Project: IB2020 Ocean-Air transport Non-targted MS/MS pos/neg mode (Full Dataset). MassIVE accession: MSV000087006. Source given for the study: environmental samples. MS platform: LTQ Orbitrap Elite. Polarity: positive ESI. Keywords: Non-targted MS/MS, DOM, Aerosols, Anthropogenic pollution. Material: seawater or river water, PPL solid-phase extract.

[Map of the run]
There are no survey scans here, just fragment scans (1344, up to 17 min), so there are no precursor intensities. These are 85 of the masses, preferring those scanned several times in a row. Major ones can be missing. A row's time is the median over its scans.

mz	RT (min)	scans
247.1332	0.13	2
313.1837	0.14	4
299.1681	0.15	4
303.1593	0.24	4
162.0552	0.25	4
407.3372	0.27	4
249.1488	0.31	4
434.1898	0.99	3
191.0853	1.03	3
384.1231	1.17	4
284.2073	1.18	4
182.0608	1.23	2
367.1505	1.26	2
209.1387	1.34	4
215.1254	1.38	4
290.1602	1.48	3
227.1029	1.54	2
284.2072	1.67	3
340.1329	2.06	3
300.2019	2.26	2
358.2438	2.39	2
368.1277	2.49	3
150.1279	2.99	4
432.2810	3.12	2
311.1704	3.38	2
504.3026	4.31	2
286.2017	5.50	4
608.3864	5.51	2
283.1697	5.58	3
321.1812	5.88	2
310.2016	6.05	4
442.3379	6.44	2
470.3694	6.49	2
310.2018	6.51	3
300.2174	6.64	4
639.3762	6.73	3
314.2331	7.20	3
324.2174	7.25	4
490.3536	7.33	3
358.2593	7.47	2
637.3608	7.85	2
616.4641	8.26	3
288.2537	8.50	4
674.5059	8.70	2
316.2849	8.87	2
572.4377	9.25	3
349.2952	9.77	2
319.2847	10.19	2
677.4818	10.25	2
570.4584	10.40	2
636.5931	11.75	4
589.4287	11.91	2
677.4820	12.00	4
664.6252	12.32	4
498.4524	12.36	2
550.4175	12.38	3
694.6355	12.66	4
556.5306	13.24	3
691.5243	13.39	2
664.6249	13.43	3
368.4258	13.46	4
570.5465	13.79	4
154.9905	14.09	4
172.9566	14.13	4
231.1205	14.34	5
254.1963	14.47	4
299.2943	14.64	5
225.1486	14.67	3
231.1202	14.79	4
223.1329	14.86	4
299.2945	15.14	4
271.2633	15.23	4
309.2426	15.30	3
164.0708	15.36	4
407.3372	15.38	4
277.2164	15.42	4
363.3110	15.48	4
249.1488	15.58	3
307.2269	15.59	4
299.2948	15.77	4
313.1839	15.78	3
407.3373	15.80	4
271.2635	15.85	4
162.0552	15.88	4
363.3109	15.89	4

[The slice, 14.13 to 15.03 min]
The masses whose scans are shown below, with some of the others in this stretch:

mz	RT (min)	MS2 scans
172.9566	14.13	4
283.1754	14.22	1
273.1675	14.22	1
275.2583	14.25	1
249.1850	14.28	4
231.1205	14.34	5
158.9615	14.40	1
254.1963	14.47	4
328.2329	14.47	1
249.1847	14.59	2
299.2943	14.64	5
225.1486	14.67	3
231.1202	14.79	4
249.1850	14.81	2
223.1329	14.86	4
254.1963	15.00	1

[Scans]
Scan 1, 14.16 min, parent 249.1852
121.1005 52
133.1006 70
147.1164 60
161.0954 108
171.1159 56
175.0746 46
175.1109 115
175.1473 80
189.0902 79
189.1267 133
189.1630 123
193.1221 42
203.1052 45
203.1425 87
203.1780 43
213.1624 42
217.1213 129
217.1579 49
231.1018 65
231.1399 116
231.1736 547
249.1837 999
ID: Ion formula C16H25O2+; adduct and structure open. Confidence 0.99.
Peaks: 249.1837: C16H25O2+ precursor | 231.1736: C16H23O+ (loss of H2O) | 217.1579: C15H21O+ (loss of CH4O) | 213.1624: C16H21+ (loss of 2 H2O) | 203.1780: C15H23+ (loss of CH2O2) | 203.1425: C14H19O+ (loss of C2H6O) | 193.1221: C12H17O2+ (loss of C4H8) | 189.1630: C14H21+ (loss of C2H4O2) | 189.1267: C13H17O+ (loss of C3H8O) | 175.1473: C13H19+ (loss of C3H6O2) | 175.1109: C12H15O+ (loss of C4H10O) | 171.1159: C13H15+ | 161.0954: C11H13O+ (loss of C5H12O) | 147.1164: C11H15+ (loss of C5H10O2) | 133.1006: C10H13+ (loss of C6H12O2) | 121.1005: C9H13+ (loss of C7H12O2)

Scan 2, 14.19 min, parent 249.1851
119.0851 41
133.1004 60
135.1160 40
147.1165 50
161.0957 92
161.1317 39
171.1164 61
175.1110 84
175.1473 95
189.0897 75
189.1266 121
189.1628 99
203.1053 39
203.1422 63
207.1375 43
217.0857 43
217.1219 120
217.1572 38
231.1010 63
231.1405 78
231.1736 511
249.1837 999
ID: Ion formula C16H25O2+; adduct and structure open. Confidence 0.99.
Peaks: 249.1837: C16H25O2+ precursor | 231.1736: C16H23O+ (loss of H2O) | 217.1572: C15H21O+ (loss of CH4O) | 207.1375: C13H19O2+ (loss of C3H6) | 203.1422: C14H19O+ (loss of C2H6O) | 189.1628: C14H21+ (loss of C2H4O2) | 189.1266: C13H17O+ (loss of C3H8O) | 175.1473: C13H19+ (loss of C3H6O2) | 175.1110: C12H15O+ (loss of C4H10O) | 171.1164: C13H15+ | 161.1317: C12H17+ (loss of C4H8O2) | 161.0957: C11H13O+ (loss of C5H12O) | 147.1165: C11H15+ (loss of C5H10O2) | 135.1160: C10H15+ (loss of C6H10O2) | 133.1004: C10H13+ (loss of C6H12O2) | 119.0851: C9H11+ (loss of C7H14O2)

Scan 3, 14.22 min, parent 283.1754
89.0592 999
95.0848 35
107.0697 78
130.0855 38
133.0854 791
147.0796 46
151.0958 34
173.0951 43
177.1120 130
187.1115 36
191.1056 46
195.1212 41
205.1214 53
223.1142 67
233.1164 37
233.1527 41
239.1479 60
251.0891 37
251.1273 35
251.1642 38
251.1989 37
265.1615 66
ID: Tentative formulas, best first: C12H27O7+ 0.93. The first would be C12H26O7 as [M+H]+. If C12H27O7+: fragment formulas: 239.1479 C10H23O6+, 195.1212 C8H19O5+, 177.1120 C8H17O4+, 147.0796 C10H11O+, 133.0854 C6H13O3+, 107.0697 C4H11O3+, 89.0592 C4H9O2+. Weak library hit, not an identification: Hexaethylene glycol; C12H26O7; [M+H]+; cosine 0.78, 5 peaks.

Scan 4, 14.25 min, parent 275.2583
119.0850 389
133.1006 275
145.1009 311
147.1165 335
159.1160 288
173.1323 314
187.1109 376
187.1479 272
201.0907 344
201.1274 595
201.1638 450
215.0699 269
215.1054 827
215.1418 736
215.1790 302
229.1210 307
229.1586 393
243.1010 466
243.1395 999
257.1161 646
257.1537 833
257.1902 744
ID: Ion formula probably C16H35O3+. This spectrum alone may not be enough to confirm it.

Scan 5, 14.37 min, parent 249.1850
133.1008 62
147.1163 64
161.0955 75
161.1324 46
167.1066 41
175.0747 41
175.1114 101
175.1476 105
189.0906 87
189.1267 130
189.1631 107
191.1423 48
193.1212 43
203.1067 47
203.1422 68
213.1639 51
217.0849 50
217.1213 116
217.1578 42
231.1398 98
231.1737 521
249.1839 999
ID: Ion formula C16H25O2+; adduct and structure open. Confidence 0.99.
Peaks: 249.1839: C16H25O2+ precursor | 231.1737: C16H23O+ (loss of H2O) | 217.1578: C15H21O+ (loss of CH4O) | 213.1639: C16H21+ (loss of 2 H2O) | 203.1422: C14H19O+ (loss of C2H6O) | 193.1212: C12H17O2+ (loss of C4H8) | 191.1423: C13H19O+ (loss of C3H6O) | 189.1631: C14H21+ (loss of C2H4O2) | 189.1267: C13H17O+ (loss of C3H8O) | 175.1476: C13H19+ (loss of C3H6O2) | 175.1114: C12H15O+ (loss of C4H10O) | 167.1066: C10H15O2+ (loss of C6H10) | 161.1324: C12H17+ (loss of C4H8O2) | 161.0955: C11H13O+ (loss of C5H12O) | 147.1163: C11H15+ (loss of C5H10O2) | 133.1008: C10H13+ (loss of C6H12O2)

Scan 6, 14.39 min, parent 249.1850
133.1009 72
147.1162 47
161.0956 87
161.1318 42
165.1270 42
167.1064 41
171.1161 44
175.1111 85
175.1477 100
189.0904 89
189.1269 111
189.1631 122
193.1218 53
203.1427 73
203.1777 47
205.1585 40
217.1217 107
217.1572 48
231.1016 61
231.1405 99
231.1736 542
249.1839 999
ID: Ion formula C16H25O2+; adduct and structure open. Confidence 0.99.
Peaks: 249.1839: C16H25O2+ precursor | 231.1736: C16H23O+ (loss of H2O) | 217.1572: C15H21O+ (loss of CH4O) | 205.1585: C14H21O+ (loss of C2H4O) | 203.1427: C14H19O+ (loss of C2H6O) | 193.1218: C12H17O2+ (loss of C4H8) | 189.1631: C14H21+ (loss of C2H4O2) | 189.1269: C13H17O+ (loss of C3H8O) | 175.1477: C13H19+ (loss of C3H6O2) | 175.1111: C12H15O+ (loss of C4H10O) | 171.1161: C13H15+ | 167.1064: C10H15O2+ (loss of C6H10) | 165.1270: C11H17O+ (loss of C5H8O) | 161.1318: C12H17+ (loss of C4H8O2) | 161.0956: C11H13O+ (loss of C5H12O) | 147.1162: C11H15+ (loss of C5H10O2) | 133.1009: C10H13+ (loss of C6H12O2)

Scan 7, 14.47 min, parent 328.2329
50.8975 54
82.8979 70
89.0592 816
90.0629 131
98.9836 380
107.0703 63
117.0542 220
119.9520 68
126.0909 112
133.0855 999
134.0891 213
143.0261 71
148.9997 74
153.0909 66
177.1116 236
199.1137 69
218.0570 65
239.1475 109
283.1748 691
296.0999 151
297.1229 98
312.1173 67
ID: Ion formula probably C14H34NO7+. Confidence 0.67.
Candidates for C14H30O7 [M+NH4]+, with the chance of each: 0.34 CCOCCOCCOCCOCCOCCOCCO | 0.66 something else
Peaks: 283.1748: C12H27O7+ (loss of C2H7N) | 239.1475: C10H23O6+ (loss of C4H11NO) | 177.1116: C8H17O4+ | 153.0909: C9H13O2+ | 133.0855: C6H13O3+ | 117.0542: C5H9O3+ | 107.0703: C4H11O3+ | 89.0592: C4H9O2+

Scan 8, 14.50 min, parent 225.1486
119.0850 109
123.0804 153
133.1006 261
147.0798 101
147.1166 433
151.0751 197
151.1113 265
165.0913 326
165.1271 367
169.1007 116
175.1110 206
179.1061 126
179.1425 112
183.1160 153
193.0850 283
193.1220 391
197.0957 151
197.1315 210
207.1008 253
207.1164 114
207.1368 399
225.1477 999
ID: Ion formula C13H21O3+; adduct and structure open. Confidence 1.00.
Peaks: 225.1477: C13H21O3+ precursor | 207.1368: C13H19O2+ (loss of H2O) | 193.1220: C12H17O2+ (loss of CH4O) | 179.1425: C12H19O+ (loss of CH2O2) | 179.1061: C11H15O2+ (loss of C2H6O) | 175.1110: C12H15O+ | 165.1271: C11H17O+ (loss of C2H4O2) | 165.0913: C10H13O2+ (loss of C3H8O) | 151.1113: C10H15O+ (loss of C3H6O2) | 151.0751: C9H11O2+ (loss of C4H10O) | 147.1166: C11H15+ (loss of C2H6O3) | 147.0798: C10H11O+ | 133.1006: C10H13+ (loss of C3H8O3) | 123.0804: C8H11O+ (loss of C5H10O2) | 119.0850: C9H11+ (loss of C4H10O3)

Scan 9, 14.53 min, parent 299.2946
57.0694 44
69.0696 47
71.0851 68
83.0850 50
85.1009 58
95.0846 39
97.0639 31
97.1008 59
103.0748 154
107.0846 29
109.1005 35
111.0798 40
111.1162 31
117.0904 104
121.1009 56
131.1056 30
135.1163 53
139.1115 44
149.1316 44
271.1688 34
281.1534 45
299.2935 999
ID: Likely formula C19H38O2 ([M+H]+, ion C19H39O2+). Confidence 1.00. Likely class: Fatty Acyls.
Candidates for C19H38O2 [M+H]+, with the chance of each: 0.50 Methyl stearate, CCCCCCCCCCCCCCCCCC(=O)OC | 0.50 something else
Peaks: 299.2935: C19H39O2+ precursor | 149.1316: C11H17+ | 139.1115: C9H15O+ | 135.1163: C10H15+ | 131.1056: C7H15O2+ (loss of C12H24) | 121.1009: C9H13+ | 117.0904: C6H13O2+ (loss of C13H26) | 111.1162: C8H15+ (loss of C11H24O2) | 111.0798: C7H11O+ | 109.1005: C8H13+ | 107.0846: C8H11+ | 103.0748: C5H11O2+ (loss of C14H28) | 97.1008: C7H13+ | 97.0639: C6H9O+ | 95.0846: C7H11+ | 85.1009: C6H13+ | 83.0850: C6H11+ | 71.0851: C5H11+ | 69.0696: C5H9+ | 57.0694: C4H9+

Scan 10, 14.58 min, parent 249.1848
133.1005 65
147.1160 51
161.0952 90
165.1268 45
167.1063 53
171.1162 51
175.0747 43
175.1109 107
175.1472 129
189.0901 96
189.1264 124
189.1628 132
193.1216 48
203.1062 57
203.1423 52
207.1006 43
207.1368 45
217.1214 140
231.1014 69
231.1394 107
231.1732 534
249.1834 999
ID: Ion formula C16H25O2+; adduct and structure open. Confidence 0.99.
Peaks: 249.1834: C16H25O2+ precursor | 231.1732: C16H23O+ (loss of H2O) | 207.1368: C13H19O2+ (loss of C3H6) | 203.1423: C14H19O+ (loss of C2H6O) | 193.1216: C12H17O2+ (loss of C4H8) | 189.1628: C14H21+ (loss of C2H4O2) | 189.1264: C13H17O+ (loss of C3H8O) | 175.1472: C13H19+ (loss of C3H6O2) | 175.1109: C12H15O+ (loss of C4H10O) | 171.1162: C13H15+ | 167.1063: C10H15O2+ (loss of C6H10) | 165.1268: C11H17O+ (loss of C5H8O) | 161.0952: C11H13O+ (loss of C5H12O) | 147.1160: C11H15+ (loss of C5H10O2) | 133.1005: C10H13+ (loss of C6H12O2)

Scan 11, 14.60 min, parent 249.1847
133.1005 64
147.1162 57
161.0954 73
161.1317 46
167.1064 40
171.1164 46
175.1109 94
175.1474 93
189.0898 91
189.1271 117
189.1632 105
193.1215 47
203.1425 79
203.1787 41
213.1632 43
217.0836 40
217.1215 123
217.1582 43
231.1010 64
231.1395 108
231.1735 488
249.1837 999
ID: Ion formula C16H25O2+; adduct and structure open. Confidence 0.99.
Peaks: 249.1837: C16H25O2+ precursor | 231.1735: C16H23O+ (loss of H2O) | 217.1582: C15H21O+ (loss of CH4O) | 213.1632: C16H21+ (loss of 2 H2O) | 203.1787: C15H23+ (loss of CH2O2) | 203.1425: C14H19O+ (loss of C2H6O) | 193.1215: C12H17O2+ (loss of C4H8) | 189.1632: C14H21+ (loss of C2H4O2) | 189.1271: C13H17O+ (loss of C3H8O) | 175.1474: C13H19+ (loss of C3H6O2) | 175.1109: C12H15O+ (loss of C4H10O) | 171.1164: C13H15+ | 167.1064: C10H15O2+ (loss of C6H10) | 161.1317: C12H17+ (loss of C4H8O2) | 161.0954: C11H13O+ (loss of C5H12O) | 147.1162: C11H15+ (loss of C5H10O2) | 133.1005: C10H13+ (loss of C6H12O2)

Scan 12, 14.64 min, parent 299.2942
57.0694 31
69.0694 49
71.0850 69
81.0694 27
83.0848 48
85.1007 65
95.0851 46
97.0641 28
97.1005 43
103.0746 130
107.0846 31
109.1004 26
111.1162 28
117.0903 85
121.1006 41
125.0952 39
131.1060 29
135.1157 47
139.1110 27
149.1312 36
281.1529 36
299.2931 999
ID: Likely formula C19H38O2 ([M+H]+, ion C19H39O2+). Confidence 0.95.
Candidates for C19H38O2 [M+H]+, with the chance of each: 0.19 Methyl stearate, CCCCCCCCCCCCCCCCCC(=O)OC | 0.81 something else
Peaks: 299.2931: C19H39O2+ precursor | 149.1312: C11H17+ | 139.1110: C9H15O+ | 135.1157: C10H15+ | 131.1060: C7H15O2+ (loss of C12H24) | 125.0952: C8H13O+ | 121.1006: C9H13+ | 117.0903: C6H13O2+ (loss of C13H26) | 111.1162: C8H15+ (loss of C11H24O2) | 109.1004: C8H13+ | 107.0846: C8H11+ | 103.0746: C5H11O2+ (loss of C14H28) | 97.1005: C7H13+ | 97.0641: C6H9O+ | 95.0851: C7H11+ | 85.1007: C6H13+ | 83.0848: C6H11+ | 81.0694: C6H9+ | 71.0850: C5H11+ | 69.0694: C5H9+ | 57.0694: C4H9+

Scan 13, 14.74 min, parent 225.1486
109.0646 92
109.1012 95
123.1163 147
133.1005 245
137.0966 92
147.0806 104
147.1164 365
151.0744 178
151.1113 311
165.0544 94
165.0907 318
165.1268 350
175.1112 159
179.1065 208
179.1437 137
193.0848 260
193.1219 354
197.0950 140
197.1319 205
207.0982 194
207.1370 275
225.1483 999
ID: Ion formula C13H21O3+; adduct and structure open. Confidence 1.00.
Peaks: 225.1483: C13H21O3+ precursor | 207.1370: C13H19O2+ (loss of H2O) | 193.1219: C12H17O2+ (loss of CH4O) | 179.1065: C11H15O2+ (loss of C2H6O) | 175.1112: C12H15O+ | 165.1268: C11H17O+ (loss of C2H4O2) | 165.0907: C10H13O2+ (loss of C3H8O) | 151.1113: C10H15O+ (loss of C3H6O2) | 151.0744: C9H11O2+ (loss of C4H10O) | 147.1164: C11H15+ (loss of C2H6O3) | 147.0806: C10H11O+ | 137.0966: C9H13O+ (loss of C4H8O2) | 133.1005: C10H13+ (loss of C3H8O3) | 123.1163: C9H15+ (loss of C4H6O3) | 109.1012: C8H13+ (loss of C5H8O3) | 109.0646: C7H9O+ (loss of C6H12O2)

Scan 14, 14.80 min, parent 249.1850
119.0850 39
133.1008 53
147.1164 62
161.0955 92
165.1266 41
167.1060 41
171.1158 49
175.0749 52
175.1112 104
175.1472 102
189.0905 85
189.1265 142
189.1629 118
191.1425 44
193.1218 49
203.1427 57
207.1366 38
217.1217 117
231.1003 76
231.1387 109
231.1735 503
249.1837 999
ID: Ion formula C16H25O2+; adduct and structure open. Confidence 0.99.
Peaks: 249.1837: C16H25O2+ precursor | 231.1735: C16H23O+ (loss of H2O) | 207.1366: C13H19O2+ (loss of C3H6) | 203.1427: C14H19O+ (loss of C2H6O) | 193.1218: C12H17O2+ (loss of C4H8) | 191.1425: C13H19O+ (loss of C3H6O) | 189.1629: C14H21+ (loss of C2H4O2) | 189.1265: C13H17O+ (loss of C3H8O) | 175.1472: C13H19+ (loss of C3H6O2) | 175.1112: C12H15O+ (loss of C4H10O) | 171.1158: C13H15+ | 167.1060: C10H15O2+ (loss of C6H10) | 165.1266: C11H17O+ (loss of C5H8O) | 161.0955: C11H13O+ (loss of C5H12O) | 147.1164: C11H15+ (loss of C5H10O2) | 133.1008: C10H13+ (loss of C6H12O2) | 119.0850: C9H11+ (loss of C7H14O2)

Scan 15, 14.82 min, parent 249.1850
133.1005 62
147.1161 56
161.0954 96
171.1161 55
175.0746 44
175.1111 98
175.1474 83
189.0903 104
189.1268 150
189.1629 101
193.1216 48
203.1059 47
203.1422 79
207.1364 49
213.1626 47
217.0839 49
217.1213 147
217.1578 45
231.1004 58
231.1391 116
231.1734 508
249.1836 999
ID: Ion formula C16H25O2+; adduct and structure open. Confidence 0.99.
Peaks: 249.1836: C16H25O2+ precursor | 231.1734: C16H23O+ (loss of H2O) | 217.1578: C15H21O+ (loss of CH4O) | 213.1626: C16H21+ (loss of 2 H2O) | 207.1364: C13H19O2+ (loss of C3H6) | 203.1422: C14H19O+ (loss of C2H6O) | 193.1216: C12H17O2+ (loss of C4H8) | 189.1629: C14H21+ (loss of C2H4O2) | 189.1268: C13H17O+ (loss of C3H8O) | 175.1474: C13H19+ (loss of C3H6O2) | 175.1111: C12H15O+ (loss of C4H10O) | 171.1161: C13H15+ | 161.0954: C11H13O+ (loss of C5H12O) | 147.1161: C11H15+ (loss of C5H10O2) | 133.1005: C10H13+ (loss of C6H12O2)

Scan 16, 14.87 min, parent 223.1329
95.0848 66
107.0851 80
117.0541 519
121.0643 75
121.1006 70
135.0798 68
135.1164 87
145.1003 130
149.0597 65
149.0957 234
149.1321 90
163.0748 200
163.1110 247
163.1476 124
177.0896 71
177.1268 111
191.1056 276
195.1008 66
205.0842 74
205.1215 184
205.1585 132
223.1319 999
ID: Ion formula C13H19O3+; adduct and structure open. Confidence 0.99.
Peaks: 223.1319: C13H19O3+ precursor | 205.1215: C13H17O2+ (loss of H2O) | 195.1008: C11H15O3+ (loss of C2H4) | 191.1056: C12H15O2+ (loss of CH4O) | 177.1268: C12H17O+ (loss of CH2O2) | 177.0896: C11H13O2+ (loss of C2H6O) | 163.1110: C11H15O+ (loss of C2H4O2) | 163.0748: C10H11O2+ (loss of C3H8O) | 149.1321: C11H17+ (loss of C2H2O3) | 149.0957: C10H13O+ (loss of C3H6O2) | 149.0597: C9H9O2+ (loss of C4H10O) | 145.1003: C11H13+ (loss of C2H6O3) | 135.1164: C10H15+ (loss of C3H4O3) | 135.0798: C9H11O+ (loss of C4H8O2) | 121.1006: C9H13+ (loss of C4H6O3) | 121.0643: C8H9O+ (loss of C5H10O2) | 117.0541: C5H9O3+ (loss of C8H10) | 107.0851: C8H11+ (loss of C5H8O3) | 95.0848: C7H11+ (loss of C6H8O3)

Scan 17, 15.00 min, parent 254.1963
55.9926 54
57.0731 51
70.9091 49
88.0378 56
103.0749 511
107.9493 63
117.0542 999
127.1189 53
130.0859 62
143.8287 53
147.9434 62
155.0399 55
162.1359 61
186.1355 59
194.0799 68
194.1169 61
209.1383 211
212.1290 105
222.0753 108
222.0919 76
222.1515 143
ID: Precursor loses C2H7N to 209.1383. Formula: undetermined. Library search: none.

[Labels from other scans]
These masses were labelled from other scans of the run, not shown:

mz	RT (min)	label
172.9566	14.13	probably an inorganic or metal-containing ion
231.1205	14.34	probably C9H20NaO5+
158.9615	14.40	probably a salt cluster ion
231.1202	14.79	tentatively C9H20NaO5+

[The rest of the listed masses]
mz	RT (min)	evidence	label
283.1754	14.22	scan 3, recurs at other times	unassigned (perhaps background, or a peak's tail)
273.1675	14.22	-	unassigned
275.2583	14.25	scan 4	tentatively C16H35O3+
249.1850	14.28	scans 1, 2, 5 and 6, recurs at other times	C16H25O2+ (perhaps background, or a peak's tail)
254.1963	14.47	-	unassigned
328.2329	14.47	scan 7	tentatively C14H34NO7+
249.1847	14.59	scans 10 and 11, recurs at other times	C16H25O2+ (perhaps background, or a peak's tail)
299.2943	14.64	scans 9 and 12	probably C19H38O2 [M+H]+
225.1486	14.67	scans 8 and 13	C13H21O3+
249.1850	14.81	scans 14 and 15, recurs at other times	C16H25O2+ (perhaps background, or a peak's tail)
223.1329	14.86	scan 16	C13H19O3+
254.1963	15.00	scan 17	unassigned